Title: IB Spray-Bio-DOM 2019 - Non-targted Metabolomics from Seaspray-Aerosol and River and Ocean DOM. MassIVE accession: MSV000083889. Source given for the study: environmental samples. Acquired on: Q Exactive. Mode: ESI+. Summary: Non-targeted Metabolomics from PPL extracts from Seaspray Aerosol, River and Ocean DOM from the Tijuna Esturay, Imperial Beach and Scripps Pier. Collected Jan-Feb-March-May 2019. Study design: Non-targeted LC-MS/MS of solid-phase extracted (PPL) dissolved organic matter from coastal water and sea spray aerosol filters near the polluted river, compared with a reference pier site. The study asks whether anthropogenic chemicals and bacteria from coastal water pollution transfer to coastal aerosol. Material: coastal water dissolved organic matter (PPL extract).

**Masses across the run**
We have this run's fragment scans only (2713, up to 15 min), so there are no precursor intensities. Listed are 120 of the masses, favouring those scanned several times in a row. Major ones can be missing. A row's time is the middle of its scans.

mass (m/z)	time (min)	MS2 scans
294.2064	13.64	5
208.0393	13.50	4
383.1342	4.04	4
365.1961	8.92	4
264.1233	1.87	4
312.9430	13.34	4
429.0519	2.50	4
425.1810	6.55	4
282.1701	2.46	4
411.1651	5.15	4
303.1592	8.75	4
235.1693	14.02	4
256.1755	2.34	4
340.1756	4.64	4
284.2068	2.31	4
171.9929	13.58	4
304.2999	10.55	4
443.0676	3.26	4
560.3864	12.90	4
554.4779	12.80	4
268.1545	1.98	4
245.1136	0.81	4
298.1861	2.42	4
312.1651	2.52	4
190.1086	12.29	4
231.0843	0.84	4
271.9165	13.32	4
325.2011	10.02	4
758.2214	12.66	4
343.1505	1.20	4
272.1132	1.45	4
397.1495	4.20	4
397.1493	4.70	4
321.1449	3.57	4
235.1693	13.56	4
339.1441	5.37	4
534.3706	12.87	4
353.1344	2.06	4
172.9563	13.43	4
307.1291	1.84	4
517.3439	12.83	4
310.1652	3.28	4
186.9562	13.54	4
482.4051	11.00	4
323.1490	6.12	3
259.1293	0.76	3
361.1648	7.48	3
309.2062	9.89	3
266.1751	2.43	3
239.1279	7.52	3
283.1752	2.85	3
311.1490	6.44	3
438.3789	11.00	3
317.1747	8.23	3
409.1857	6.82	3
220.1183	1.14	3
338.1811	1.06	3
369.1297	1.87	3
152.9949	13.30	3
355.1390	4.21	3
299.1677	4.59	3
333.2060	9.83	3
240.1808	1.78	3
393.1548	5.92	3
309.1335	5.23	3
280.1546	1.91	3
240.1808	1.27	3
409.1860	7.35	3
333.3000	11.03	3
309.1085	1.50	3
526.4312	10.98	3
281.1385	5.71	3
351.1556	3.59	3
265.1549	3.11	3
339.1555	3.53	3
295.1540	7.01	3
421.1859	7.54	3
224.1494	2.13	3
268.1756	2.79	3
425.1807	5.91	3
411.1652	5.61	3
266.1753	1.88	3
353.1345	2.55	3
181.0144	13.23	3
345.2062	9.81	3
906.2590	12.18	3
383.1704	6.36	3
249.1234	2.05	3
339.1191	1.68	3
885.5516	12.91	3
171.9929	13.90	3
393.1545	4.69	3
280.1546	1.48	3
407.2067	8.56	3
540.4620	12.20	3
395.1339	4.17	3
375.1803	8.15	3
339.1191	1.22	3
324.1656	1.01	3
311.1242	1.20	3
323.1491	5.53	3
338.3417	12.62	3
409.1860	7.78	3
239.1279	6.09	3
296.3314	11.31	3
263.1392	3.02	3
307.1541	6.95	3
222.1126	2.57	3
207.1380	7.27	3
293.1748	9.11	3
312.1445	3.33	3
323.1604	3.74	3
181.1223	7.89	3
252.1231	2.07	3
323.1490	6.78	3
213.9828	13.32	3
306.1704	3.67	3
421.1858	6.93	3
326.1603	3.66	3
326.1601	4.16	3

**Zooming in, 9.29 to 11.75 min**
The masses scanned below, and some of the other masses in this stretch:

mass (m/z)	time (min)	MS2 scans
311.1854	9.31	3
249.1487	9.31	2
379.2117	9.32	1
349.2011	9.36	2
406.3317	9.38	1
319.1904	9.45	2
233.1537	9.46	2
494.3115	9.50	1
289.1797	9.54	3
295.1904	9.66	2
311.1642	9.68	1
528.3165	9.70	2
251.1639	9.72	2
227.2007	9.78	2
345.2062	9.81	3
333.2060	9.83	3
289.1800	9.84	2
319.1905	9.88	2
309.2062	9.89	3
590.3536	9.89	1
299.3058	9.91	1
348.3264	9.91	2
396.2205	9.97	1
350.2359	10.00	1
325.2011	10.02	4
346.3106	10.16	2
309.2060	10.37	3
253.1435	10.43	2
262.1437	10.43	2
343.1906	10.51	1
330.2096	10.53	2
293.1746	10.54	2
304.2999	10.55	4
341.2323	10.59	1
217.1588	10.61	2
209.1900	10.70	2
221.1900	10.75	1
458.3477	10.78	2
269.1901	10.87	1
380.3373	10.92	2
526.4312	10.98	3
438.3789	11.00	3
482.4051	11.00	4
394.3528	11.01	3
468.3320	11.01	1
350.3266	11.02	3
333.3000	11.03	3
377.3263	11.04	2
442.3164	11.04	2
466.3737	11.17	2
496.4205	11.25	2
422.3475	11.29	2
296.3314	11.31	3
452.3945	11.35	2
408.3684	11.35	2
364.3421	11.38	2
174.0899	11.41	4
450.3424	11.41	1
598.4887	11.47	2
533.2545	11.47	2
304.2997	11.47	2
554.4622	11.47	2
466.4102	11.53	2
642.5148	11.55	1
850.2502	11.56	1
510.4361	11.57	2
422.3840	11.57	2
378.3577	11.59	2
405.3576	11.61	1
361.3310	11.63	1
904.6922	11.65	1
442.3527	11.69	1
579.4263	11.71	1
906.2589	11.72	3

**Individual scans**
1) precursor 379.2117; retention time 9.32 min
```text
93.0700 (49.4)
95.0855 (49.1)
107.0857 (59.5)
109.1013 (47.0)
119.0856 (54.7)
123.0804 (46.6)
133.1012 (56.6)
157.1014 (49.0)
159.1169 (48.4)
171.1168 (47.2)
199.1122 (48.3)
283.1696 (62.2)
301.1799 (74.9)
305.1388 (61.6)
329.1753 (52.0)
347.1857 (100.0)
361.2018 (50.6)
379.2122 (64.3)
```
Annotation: Ion C21H31O6+, likely [M+H]+ of C21H30O6; structure open.
Peaks: 93.0700: C7H9+; 95.0855: C7H11+; 107.0857: C8H11+; 109.1013: C8H13+; 119.0856: C9H11+; 123.0804: C8H11O+; 133.1012: C10H13+; 157.1014: C12H13+; 159.1169: C12H15+; 171.1168: C13H15+; 199.1122: C14H15O+; 283.1696: C19H23O2+; 301.1799: C19H25O3+ loss of C2H6O3; 305.1388: C17H21O5+ loss of C4H10O; 329.1753: C20H25O4+; 347.1857: C20H27O5+ loss of CH4O; 361.2018: C21H29O5+ loss of H2O; 379.2122: C21H31O6+ precursor

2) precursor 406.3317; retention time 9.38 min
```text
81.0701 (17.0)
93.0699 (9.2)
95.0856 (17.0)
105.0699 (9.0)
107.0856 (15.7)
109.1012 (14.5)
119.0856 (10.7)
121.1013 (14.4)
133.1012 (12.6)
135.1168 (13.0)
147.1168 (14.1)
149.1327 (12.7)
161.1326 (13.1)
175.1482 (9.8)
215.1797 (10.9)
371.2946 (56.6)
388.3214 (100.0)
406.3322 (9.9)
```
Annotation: Level 3: related to the [M+H]+ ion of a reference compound, CC(CCC(=O)O)C1CCC2C3C(O)CC4CC(NN)CCC4(C)C3CCC12C, with +CH -N (-0.9952 Da). So [M+H]+ of C25H43NO3. The formula is firmer than the structure.
Peaks: 81.0701: C6H9+; 93.0699: C7H9+; 95.0856: C7H11+; 105.0699: C8H9+; 107.0856: C8H11+; 109.1012: C8H13+; 119.0856: C9H11+; 121.1013: C9H13+; 133.1012: C10H13+; 135.1168: C10H15+; 147.1168: C11H15+; 149.1327: C11H17+; 161.1326: C12H17+; 175.1482: C13H19+; 215.1797: C16H23+; 371.2946: C25H39O2+ loss of H2O + NH3; 388.3214: C25H42NO2+ loss of H2O; 406.3322: C25H44NO3+ precursor

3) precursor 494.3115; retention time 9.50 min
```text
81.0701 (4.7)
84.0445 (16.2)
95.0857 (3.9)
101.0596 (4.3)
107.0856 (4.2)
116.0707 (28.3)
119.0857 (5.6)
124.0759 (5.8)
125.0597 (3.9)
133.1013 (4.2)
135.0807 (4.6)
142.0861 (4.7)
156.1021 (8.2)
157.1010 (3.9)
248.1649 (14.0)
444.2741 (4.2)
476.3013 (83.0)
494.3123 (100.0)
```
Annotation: Composition C27H44NO7+; not identified further.
Peaks: 81.0701: C6H9+; 84.0445: C4H6NO+; 95.0857: C7H11+; 101.0596: C5H9O2+; 107.0856: C8H11+; 116.0707: C5H10NO2+; 119.0857: C9H11+; 124.0759: C7H10NO+; 125.0597: C7H9O2+; 133.1013: C10H13+; 135.0807: C9H11O+; 142.0861: C7H12NO2+; 156.1021: C8H14NO2+; 157.1010: C12H13+; 248.1649: C15H22NO2+; 444.2741: C26H38NO5+; 476.3013: C27H42NO6+ loss of H2O; 494.3123: C27H44NO7+ precursor

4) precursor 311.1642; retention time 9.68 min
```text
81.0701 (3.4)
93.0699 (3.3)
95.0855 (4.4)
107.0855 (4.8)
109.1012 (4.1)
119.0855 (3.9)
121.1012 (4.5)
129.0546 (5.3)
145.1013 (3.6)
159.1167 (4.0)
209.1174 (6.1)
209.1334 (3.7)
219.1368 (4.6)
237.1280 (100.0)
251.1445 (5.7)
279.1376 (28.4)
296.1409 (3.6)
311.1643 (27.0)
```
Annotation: Composition C20H23O3+; not identified further.
Peaks: 95.0855: C7H11+; 107.0855: C8H11+; 109.1012: C8H13+; 121.1012: C9H13+; 129.0546: C6H9O3+; 159.1167: C12H15+; 209.1174: C12H17O3+; 237.1280: C17H17O+ loss of C3H6O2; 279.1376: C19H19O2+ loss of CH4O; 311.1643: C20H23O3+ precursor

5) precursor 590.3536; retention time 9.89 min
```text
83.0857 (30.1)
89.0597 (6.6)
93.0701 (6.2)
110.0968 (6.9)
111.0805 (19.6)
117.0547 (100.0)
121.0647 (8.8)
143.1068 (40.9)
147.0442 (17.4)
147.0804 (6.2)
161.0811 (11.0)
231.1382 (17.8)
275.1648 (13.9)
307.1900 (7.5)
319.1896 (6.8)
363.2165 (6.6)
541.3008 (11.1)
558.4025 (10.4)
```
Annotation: Ion formula probably C29H52NO11+.
Peaks: 83.0857: C6H11+; 89.0597: C4H9O2+; 93.0701: C7H9+; 110.0968: C7H12N+; 111.0805: C7H11O+; 117.0547: C5H9O3+; 121.0647: C8H9O+; 143.1068: C8H15O2+; 147.0442: C9H7O2+; 147.0804: C10H11O+; 161.0811: C7H13O4+; 231.1382: C15H19O2+; 275.1648: C17H23O3+; 307.1900: C18H27O4+; 319.1896: C19H27O4+; 541.3008: C28H45O10+

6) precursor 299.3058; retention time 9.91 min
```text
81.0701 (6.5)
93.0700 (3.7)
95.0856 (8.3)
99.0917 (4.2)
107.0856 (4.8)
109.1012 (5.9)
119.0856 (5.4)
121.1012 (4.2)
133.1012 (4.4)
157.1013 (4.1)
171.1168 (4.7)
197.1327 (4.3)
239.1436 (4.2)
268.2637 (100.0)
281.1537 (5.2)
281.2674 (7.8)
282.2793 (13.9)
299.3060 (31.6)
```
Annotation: Ion C18H39N2O+, likely [M+H]+ of C18H38N2O; structure open.
Peaks: 81.0701: C6H9+; 95.0856: C7H11+; 99.0917: C5H11N2+; 107.0856: C8H11+; 109.1012: C8H13+; 119.0856: C9H11+; 121.1012: C9H13+; 133.1012: C10H13+; 268.2637: C17H34NO+ loss of CH5N; 282.2793: C18H36NO+ loss of NH3; 299.3060: C18H39N2O+ precursor

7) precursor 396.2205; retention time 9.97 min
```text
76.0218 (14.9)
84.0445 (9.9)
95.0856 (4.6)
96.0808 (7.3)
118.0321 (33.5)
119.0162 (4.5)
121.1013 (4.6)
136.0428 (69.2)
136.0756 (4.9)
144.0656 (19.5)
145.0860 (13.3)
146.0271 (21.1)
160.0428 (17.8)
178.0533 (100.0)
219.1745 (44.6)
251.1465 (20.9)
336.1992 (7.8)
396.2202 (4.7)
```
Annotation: Ion C21H34NO4S+, likely [M+H]+ of C21H33NO4S; structure open.
Peaks: 76.0218: C2H6NS+; 84.0445: C4H6NO+; 95.0856: C7H11+; 96.0808: C6H10N+; 118.0321: C4H8NOS+; 119.0162: C4H7O2S+; 121.1013: C9H13+; 136.0428: C4H10NO2S+; 136.0756: C8H10NO+; 144.0656: C6H10NO3+; 145.0860: C7H13O3+; 146.0271: C5H8NO2S+; 160.0428: C6H10NO2S+; 178.0533: C6H12NO3S+; 219.1745: C15H23O+; 251.1465: C15H23OS+; 336.1992: C19H30NO2S+ loss of C2H4O2; 396.2202: C21H34NO4S+ precursor

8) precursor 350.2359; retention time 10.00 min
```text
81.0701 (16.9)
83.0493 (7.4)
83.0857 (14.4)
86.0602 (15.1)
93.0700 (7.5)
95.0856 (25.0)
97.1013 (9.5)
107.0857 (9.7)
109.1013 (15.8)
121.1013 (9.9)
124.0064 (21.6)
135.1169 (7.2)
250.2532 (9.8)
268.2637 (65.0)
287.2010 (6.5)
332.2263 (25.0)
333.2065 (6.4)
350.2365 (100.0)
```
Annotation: Ion C17H36NO4S+, likely [M+H]+ of C17H35NO4S; structure open.
Peaks: 81.0701: C6H9+; 83.0493: C5H7O+; 83.0857: C6H11+; 86.0602: C4H8NO+; 93.0700: C7H9+; 95.0856: C7H11+; 97.1013: C7H13+; 107.0857: C8H11+; 109.1013: C8H13+; 121.1013: C9H13+; 124.0064: C2H6NO3S+; 135.1169: C10H15+; 250.2532: C17H32N+; 268.2637: C17H34NO+ loss of H2O3S; 332.2263: C17H34NO3S+ loss of H2O; 350.2365: C17H36NO4S+ precursor

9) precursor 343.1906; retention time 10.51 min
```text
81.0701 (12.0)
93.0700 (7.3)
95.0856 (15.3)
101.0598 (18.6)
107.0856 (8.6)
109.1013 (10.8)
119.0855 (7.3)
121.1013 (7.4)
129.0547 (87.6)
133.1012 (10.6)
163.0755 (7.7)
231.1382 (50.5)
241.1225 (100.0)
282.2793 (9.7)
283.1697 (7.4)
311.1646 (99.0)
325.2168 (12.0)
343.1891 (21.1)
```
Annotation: Composition C21H27O4+; not identified further.
Peaks: 81.0701: C6H9+; 93.0700: C7H9+; 95.0856: C7H11+; 101.0598: C5H9O2+; 107.0856: C8H11+; 109.1013: C8H13+; 119.0855: C9H11+; 121.1013: C9H13+; 129.0547: C6H9O3+; 133.1012: C10H13+; 163.0755: C10H11O2+; 231.1382: C15H19O2+; 241.1225: C16H17O2+; 283.1697: C19H23O2+ loss of C2H4O2; 311.1646: C20H23O3+ loss of CH4O; 343.1891: C21H27O4+ precursor

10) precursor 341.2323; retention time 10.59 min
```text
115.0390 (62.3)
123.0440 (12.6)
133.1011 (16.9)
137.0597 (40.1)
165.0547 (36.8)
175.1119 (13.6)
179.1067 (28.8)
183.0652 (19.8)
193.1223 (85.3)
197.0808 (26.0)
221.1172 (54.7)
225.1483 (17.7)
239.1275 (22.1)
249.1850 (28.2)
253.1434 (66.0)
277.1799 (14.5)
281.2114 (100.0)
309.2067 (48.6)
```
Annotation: Ion C19H33O5+, likely [M+H]+ of C19H32O5; structure open.
Peaks: 115.0390: C5H7O3+; 123.0440: C7H7O2+; 133.1011: C10H13+; 137.0597: C8H9O2+; 165.0547: C9H9O3+; 175.1119: C12H15O+; 179.1067: C11H15O2+; 183.0652: C9H11O4+; 193.1223: C12H17O2+; 197.0808: C10H13O4+; 225.1483: C13H21O3+; 239.1275: C13H19O4+; 249.1850: C16H25O2+ loss of C3H8O3; 253.1434: C14H21O4+ loss of C5H12O; 277.1799: C17H25O3+; 281.2114: C17H29O3+ loss of C2H4O2; 309.2067: C18H29O4+ loss of CH4O

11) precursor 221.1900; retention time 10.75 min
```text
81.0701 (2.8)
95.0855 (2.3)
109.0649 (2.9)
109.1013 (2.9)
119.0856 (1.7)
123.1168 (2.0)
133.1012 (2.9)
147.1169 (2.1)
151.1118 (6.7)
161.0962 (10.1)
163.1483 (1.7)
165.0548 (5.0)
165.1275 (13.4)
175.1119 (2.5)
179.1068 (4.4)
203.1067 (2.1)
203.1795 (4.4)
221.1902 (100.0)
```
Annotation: Ion C15H25O+, likely [M+H]+ of C15H24O; structure open.
Peaks: 81.0701: C6H9+; 95.0855: C7H11+; 109.0649: C7H9O+; 109.1013: C8H13+; 119.0856: C9H11+; 123.1168: C9H15+ loss of C6H10O; 133.1012: C10H13+ loss of C5H12O; 147.1169: C11H15+ loss of C4H10O; 151.1118: C10H15O+ loss of C5H10; 163.1483: C12H19+ loss of C3H6O; 165.1275: C11H17O+ loss of C4H8; 203.1795: C15H23+ loss of H2O; 221.1902: C15H25O+ precursor

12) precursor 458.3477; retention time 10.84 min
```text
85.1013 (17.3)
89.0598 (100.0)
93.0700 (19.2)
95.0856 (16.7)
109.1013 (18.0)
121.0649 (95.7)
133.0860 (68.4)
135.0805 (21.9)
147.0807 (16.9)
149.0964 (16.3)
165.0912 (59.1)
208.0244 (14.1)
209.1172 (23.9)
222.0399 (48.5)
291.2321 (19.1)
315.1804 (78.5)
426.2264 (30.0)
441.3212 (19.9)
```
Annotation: Composition C25H48NO6+; not identified further. Likely class: Benzene and substituted derivatives.
Peaks: 85.1013: C6H13+; 93.0700: C7H9+; 95.0856: C7H11+; 109.1013: C8H13+; 121.0649: C8H9O+; 135.0805: C9H11O+; 147.0807: C10H11O+; 149.0964: C10H13O+; 165.0912: C10H13O2+; 209.1172: C12H17O3+; 315.1804: C16H27O6+; 441.3212: C25H45O6+ loss of NH3

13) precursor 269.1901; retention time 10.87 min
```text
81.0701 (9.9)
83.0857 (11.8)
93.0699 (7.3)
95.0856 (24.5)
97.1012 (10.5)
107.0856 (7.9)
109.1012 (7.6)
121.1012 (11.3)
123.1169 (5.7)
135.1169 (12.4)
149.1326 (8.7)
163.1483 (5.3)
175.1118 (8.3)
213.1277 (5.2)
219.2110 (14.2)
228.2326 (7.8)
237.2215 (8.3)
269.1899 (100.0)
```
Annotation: Composition C19H25O+; not identified further.
Peaks: 81.0701: C6H9+; 83.0857: C6H11+; 93.0699: C7H9+; 95.0856: C7H11+; 97.1012: C7H13+; 107.0856: C8H11+; 109.1012: C8H13+; 121.1012: C9H13+; 123.1169: C9H15+; 135.1169: C10H15+; 149.1326: C11H17+; 163.1483: C12H19+; 175.1118: C12H15O+ loss of C7H10; 213.1277: C15H17O+ loss of C4H8; 269.1899: C19H25O+ precursor

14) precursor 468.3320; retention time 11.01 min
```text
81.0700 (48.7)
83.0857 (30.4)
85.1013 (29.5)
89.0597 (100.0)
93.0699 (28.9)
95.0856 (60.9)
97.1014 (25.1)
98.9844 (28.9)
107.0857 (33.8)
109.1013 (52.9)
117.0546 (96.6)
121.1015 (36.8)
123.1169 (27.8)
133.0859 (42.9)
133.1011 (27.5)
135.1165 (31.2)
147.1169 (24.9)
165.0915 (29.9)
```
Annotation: Composition C26H46NO6+; not identified further.
Peaks: 81.0700: C6H9+; 83.0857: C6H11+; 85.1013: C6H13+; 93.0699: C7H9+; 95.0856: C7H11+; 97.1014: C7H13+; 107.0857: C8H11+; 109.1013: C8H13+; 117.0546: C5H9O3+; 121.1015: C9H13+; 123.1169: C9H15+; 133.1011: C10H13+; 135.1165: C10H15+; 147.1169: C11H15+; 165.0915: C10H13O2+

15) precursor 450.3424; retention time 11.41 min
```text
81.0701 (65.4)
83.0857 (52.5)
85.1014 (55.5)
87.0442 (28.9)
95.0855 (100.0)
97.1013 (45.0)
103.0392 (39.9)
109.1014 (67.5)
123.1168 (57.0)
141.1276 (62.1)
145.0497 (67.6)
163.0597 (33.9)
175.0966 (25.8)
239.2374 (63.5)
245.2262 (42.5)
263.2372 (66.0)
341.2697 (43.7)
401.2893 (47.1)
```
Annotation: Ion C23H48NO7+, likely [M+NH4]+ of C23H44O7; structure open.
Peaks: 81.0701: C6H9+; 83.0857: C6H11+; 85.1014: C6H13+; 87.0442: C4H7O2+; 95.0855: C7H11+; 97.1013: C7H13+; 103.0392: C4H7O3+; 109.1014: C8H13+; 123.1168: C9H15+; 141.1276: C9H17O+; 145.0497: C6H9O4+; 163.0597: C6H11O5+; 175.0966: C8H15O4+; 239.2374: C16H31O+; 245.2262: C18H29+; 341.2697: C20H37O4+; 401.2893: C22H41O6+

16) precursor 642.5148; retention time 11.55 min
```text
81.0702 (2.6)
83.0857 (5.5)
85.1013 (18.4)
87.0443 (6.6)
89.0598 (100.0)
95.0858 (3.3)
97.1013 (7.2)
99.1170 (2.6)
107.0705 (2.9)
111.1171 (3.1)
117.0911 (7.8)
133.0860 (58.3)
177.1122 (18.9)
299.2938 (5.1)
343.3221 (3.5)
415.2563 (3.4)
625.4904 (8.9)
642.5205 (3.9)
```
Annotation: Tentatively CCCCCCCCCCCCCCCOCCOCCOCCOCCOCCOCCOCCOCCOCCO or a related isomer (C33H68O10, [M+NH4]+). Likely class: Organooxygen compounds.
Peaks: 83.0857: C6H11+; 85.1013: C6H13+; 87.0443: C4H7O2+; 89.0598: C4H9O2+; 97.1013: C7H13+; 117.0911: C6H13O2+; 133.0860: C6H13O3+; 177.1122: C8H17O4+; 299.2938: C19H39O2+; 625.4904: C33H69O10+ loss of NH3; 642.5205: C33H72NO10+ precursor

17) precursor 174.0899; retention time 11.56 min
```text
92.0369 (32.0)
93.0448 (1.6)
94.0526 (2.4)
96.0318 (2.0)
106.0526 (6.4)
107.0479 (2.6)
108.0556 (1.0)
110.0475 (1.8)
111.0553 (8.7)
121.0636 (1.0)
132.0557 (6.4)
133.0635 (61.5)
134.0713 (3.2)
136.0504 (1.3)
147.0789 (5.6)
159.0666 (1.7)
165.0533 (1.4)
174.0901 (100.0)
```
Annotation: Fragments with one fitting formula: 134.0713 C7H8N3+, 132.0557 C7H6N3+. No confident formula. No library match.

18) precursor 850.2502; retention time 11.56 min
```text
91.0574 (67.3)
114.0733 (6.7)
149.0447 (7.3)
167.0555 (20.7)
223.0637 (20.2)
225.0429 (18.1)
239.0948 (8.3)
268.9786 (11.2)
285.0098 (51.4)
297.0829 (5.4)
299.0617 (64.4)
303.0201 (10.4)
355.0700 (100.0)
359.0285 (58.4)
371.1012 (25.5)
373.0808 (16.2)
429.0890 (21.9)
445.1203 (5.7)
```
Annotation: Reads as siloxane background ion.

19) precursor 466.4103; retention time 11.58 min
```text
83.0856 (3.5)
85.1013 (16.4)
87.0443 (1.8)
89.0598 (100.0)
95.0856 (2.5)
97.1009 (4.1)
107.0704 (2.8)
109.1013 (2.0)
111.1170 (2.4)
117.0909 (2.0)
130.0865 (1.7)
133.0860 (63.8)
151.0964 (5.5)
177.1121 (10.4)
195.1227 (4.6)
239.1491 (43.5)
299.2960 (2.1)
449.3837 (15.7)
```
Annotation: Tentatively CCCCCCCCCCCCCCCOCCOCCOCCOCCOCCO or a related isomer (C25H52O6, [M+NH4]+). Likely class: Organooxygen compounds.
Peaks: 85.1013: C6H13+; 97.1009: C7H13+; 151.0964: C6H15O4+; 195.1227: C8H19O5+; 239.1491: C10H23O6+; 449.3837: C25H53O6+ loss of NH3

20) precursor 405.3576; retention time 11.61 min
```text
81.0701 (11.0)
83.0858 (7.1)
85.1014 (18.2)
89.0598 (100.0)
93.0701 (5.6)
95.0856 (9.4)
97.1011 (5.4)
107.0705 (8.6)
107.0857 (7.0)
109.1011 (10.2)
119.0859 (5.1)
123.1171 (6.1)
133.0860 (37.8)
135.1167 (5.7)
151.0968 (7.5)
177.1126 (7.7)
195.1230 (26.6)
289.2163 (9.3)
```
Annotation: Tentatively 2-[2-[2-(2-pentadecoxyethoxy)ethoxy]ethoxy]ethanol, CCCCCCCCCCCCCCCOCCOCCOCCOCCO or a related isomer (C23H48O5, [M+H]+). Likely class: Organooxygen compounds.
Peaks: 81.0701: C6H9+; 83.0858: C6H11+; 85.1014: C6H13+; 93.0701: C7H9+; 95.0856: C7H11+; 97.1011: C7H13+; 107.0705: C4H11O3+; 107.0857: C8H11+; 109.1011: C8H13+; 119.0859: C9H11+; 123.1171: C9H15+; 135.1167: C10H15+; 151.0968: C6H15O4+; 195.1230: C8H19O5+

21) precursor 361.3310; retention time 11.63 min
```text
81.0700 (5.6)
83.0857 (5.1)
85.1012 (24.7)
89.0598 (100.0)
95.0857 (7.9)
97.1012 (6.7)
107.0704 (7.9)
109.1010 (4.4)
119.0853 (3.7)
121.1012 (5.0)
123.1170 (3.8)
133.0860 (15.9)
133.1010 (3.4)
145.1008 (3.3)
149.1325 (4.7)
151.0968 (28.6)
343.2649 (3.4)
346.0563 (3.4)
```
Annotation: [M+H]+ of C21H44O4; probably 2-[2-(2-pentadecoxyethoxy)ethoxy]ethanol, CCCCCCCCCCCCCCCOCCOCCOCCO or a near isomer. Likely class: Organooxygen compounds.
Peaks: 81.0700: C6H9+; 83.0857: C6H11+; 85.1012: C6H13+; 95.0857: C7H11+; 97.1012: C7H13+; 107.0704: C4H11O3+; 109.1010: C8H13+; 121.1012: C9H13+; 149.1325: C11H17+; 151.0968: C6H15O4+

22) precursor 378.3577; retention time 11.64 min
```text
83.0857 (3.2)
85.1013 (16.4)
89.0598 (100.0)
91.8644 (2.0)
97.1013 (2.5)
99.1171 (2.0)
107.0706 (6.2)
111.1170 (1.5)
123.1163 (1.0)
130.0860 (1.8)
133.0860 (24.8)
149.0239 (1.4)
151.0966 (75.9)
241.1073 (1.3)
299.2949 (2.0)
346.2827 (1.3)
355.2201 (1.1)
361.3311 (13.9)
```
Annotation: Appears at about the same time as scan 21, and the two masses fit one molecule, C21H44O4, as [M+H]+ there and [M+NH4]+ here. Tentatively 2-[2-(2-pentadecoxyethoxy)ethoxy]ethanol, CCCCCCCCCCCCCCCOCCOCCOCCO or a related isomer (C21H44O4, [M+NH4]+). Likely class: Organooxygen compounds.
Peaks: 85.1013: C6H13+; 107.0706: C4H11O3+; 151.0966: C6H15O4+; 361.3311: C21H45O4+ loss of NH3

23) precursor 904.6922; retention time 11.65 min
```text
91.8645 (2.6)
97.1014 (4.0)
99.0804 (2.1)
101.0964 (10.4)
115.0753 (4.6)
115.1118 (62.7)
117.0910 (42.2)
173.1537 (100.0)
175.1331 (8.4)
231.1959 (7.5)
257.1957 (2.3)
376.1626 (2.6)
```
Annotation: Ion formula probably C46H98NO15+. Likely class: Organooxygen compounds.
Peaks: 101.0964: C6H13O+; 115.0753: C6H11O2+; 115.1118: C7H15O+; 117.0910: C6H13O2+; 173.1537: C10H21O2+; 175.1331: C9H19O3+; 231.1959: C13H27O3+
Possible structures for C46H94O15 [M+NH4]+ (probability): 43% CCCCOCC(C)OCC(C)OCC(C)OCC(C)OCC(C)OCC(C)OCC(C)OCC(C)OCC(C)OCC(C)OCC(C)OCC(C)OCC(C)OCC(C)O; 9% CCCCOC(C)COC(C)COC(C)COC(C)COC(C)COC(C)COC(C)COC(C)COC(C)COC(C)COC(C)COC(C)COC(C)COC(C)CO; 48% none of these

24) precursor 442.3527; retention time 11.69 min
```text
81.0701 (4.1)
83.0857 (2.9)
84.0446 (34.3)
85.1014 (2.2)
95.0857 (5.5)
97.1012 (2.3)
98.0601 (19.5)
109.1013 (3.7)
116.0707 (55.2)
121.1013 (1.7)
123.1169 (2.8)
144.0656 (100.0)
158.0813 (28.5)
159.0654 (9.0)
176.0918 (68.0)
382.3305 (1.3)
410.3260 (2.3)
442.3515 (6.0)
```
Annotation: Ion C25H48NO5+, likely [M+H]+ of C25H47NO5; structure open. Likely class: Carboxylic acids and derivatives.
Peaks: 81.0701: C6H9+; 84.0446: C4H6NO+; 95.0857: C7H11+; 98.0601: C5H8NO+; 116.0707: C5H10NO2+; 144.0656: C6H10NO3+; 158.0813: C7H12NO3+; 159.0654: C7H11O4+; 176.0918: C7H14NO4+; 442.3515: C25H48NO5+ precursor
Possible structures for C25H47NO5 [M+H]+ (probability): 46% dimethyl (2S)-2-(octadecanoylamino)pentanedioate, CCCCCCCCCCCCCCCCCC(=O)NC(CCC(=O)OC)C(=O)OC; 54% none of these

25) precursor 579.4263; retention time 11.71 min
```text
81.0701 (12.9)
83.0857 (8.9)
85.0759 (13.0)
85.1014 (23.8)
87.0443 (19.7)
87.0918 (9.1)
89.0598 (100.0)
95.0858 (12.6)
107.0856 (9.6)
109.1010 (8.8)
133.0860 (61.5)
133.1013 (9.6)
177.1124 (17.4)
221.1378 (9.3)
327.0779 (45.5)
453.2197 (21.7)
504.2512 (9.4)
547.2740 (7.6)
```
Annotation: Ion formula probably C34H59O7+.
Peaks: 81.0701: C6H9+; 83.0857: C6H11+; 85.1014: C6H13+; 87.0443: C4H7O2+; 95.0858: C7H11+; 107.0856: C8H11+; 109.1010: C8H13+; 133.1013: C10H13+

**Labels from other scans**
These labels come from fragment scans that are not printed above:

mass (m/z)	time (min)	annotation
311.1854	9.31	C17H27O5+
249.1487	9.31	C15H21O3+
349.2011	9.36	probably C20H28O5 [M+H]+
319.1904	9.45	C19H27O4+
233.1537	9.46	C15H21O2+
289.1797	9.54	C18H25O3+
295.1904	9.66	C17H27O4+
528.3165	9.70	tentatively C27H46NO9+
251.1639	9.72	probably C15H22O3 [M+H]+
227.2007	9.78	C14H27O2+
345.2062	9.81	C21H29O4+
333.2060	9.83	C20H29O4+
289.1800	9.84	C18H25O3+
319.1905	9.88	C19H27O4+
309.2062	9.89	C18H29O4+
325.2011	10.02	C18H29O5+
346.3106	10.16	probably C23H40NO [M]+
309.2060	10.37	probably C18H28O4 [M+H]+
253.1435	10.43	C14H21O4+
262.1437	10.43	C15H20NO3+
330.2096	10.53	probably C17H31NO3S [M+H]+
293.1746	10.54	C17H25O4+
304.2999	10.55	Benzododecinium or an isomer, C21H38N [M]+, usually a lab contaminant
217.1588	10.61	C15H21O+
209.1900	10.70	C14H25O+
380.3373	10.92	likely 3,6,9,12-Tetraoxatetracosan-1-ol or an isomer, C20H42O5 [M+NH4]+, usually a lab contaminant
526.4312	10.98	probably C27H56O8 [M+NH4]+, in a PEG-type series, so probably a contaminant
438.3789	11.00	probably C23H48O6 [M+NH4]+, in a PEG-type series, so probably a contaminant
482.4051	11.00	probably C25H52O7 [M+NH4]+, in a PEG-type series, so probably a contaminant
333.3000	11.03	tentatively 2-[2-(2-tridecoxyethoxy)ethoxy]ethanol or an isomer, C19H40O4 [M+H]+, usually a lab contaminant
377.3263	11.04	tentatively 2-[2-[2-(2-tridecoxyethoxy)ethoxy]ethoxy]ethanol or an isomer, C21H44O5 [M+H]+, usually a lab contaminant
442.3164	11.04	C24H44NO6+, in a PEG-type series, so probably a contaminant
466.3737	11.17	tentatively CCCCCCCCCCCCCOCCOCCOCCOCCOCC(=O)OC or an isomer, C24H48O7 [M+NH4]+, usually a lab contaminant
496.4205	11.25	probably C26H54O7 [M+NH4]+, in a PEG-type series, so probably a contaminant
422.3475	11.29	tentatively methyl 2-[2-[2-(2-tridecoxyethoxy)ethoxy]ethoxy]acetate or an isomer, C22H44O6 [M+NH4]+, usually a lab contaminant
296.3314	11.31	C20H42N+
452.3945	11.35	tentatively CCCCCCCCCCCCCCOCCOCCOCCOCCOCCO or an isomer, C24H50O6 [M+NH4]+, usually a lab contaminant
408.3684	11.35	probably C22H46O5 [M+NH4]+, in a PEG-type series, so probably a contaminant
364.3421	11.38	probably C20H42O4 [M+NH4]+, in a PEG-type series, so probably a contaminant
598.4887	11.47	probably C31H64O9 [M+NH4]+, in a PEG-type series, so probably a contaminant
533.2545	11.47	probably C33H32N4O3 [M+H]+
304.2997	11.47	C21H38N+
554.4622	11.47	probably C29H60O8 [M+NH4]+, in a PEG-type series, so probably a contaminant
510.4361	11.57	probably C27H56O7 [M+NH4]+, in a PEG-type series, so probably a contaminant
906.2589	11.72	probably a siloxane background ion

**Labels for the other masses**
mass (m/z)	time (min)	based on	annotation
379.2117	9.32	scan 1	probably C21H30O6 [M+H]+
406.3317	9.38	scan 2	probably C25H43NO3 [M+H]+
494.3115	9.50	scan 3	C27H44NO7+
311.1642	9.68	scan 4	C20H23O3+
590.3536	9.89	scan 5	tentatively C29H52NO11+
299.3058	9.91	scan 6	probably C18H38N2O [M+H]+
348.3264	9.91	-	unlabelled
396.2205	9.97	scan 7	probably C21H33NO4S [M+H]+
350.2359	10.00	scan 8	probably C17H35NO4S [M+H]+
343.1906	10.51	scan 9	C21H27O4+
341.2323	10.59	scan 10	probably C19H32O5 [M+H]+
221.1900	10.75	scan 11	probably C15H24O [M+H]+
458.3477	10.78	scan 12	C25H48NO6+, in a PEG-type series, so probably a contaminant
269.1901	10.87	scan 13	C19H25O+
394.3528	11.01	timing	probably [M+NH4]+ of the molecule that gives 377.3263 (C21H44O5), usually a lab contaminant
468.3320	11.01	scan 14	C26H46NO6+
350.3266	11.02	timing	probably [M+NH4]+ of the molecule that gives 333.3000 (tentatively 2-[2-(2-tridecoxyethoxy)ethoxy]ethanol or an isomer), usually a lab contaminant
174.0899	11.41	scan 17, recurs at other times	unlabelled (perhaps background, or a peak's tail)
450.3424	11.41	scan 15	probably C23H44O7 [M+NH4]+
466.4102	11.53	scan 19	tentatively CCCCCCCCCCCCCCCOCCOCCOCCOCCOCCO or an isomer, C25H52O6 [M+NH4]+, usually a lab contaminant
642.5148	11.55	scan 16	tentatively CCCCCCCCCCCCCCCOCCOCCOCCOCCOCCOCCOCCOCCOCCO or an isomer, C33H68O10 [M+NH4]+, usually a lab contaminant
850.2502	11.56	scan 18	probably a siloxane background ion
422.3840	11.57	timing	probably [M+NH4]+ of the molecule that gives 405.3576 (C23H48O5), usually a lab contaminant
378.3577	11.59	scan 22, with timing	probably [M+NH4]+ of the molecule that gives 361.3310 (likely 2-[2-(2-pentadecoxyethoxy)ethoxy]ethanol or an isomer), usually a lab contaminant
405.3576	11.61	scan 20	tentatively 2-[2-[2-(2-pentadecoxyethoxy)ethoxy]ethoxy]ethanol or an isomer, C23H48O5 [M+H]+, usually a lab contaminant
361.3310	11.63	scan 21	likely 2-[2-(2-pentadecoxyethoxy)ethoxy]ethanol or an isomer, C21H44O4 [M+H]+, usually a lab contaminant
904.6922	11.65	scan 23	tentatively C46H98NO15+
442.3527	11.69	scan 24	probably C25H47NO5 [M+H]+
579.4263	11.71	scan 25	tentatively C34H59O7+

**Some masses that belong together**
- At 11.03 min, 2 masses probably come from one molecule, tentatively 2-[2-(2-tridecoxyethoxy)ethoxy]ethanol or an isomer (C19H40O4), usually a lab contaminant: 333.3000 [M+H]+ and 350.3266 [M+NH4]+.
- At 11.04 min, 2 masses probably come from one molecule, tentatively 2-[2-[2-(2-tridecoxyethoxy)ethoxy]ethoxy]ethanol or an isomer (C21H44O5), usually a lab contaminant: 377.3263 [M+H]+ and 394.3528 [M+NH4]+.
- At 11.61 min, 2 masses probably come from one molecule, tentatively 2-[2-[2-(2-pentadecoxyethoxy)ethoxy]ethoxy]ethanol or an isomer (C23H48O5), usually a lab contaminant: 405.3576 [M+H]+ and 422.3840 [M+NH4]+.
- At 11.63 min, 2 masses probably come from one molecule, likely 2-[2-(2-pentadecoxyethoxy)ethoxy]ethanol or an isomer (C21H44O4), usually a lab contaminant: 361.3310 [M+H]+ and 378.3577 [M+NH4]+.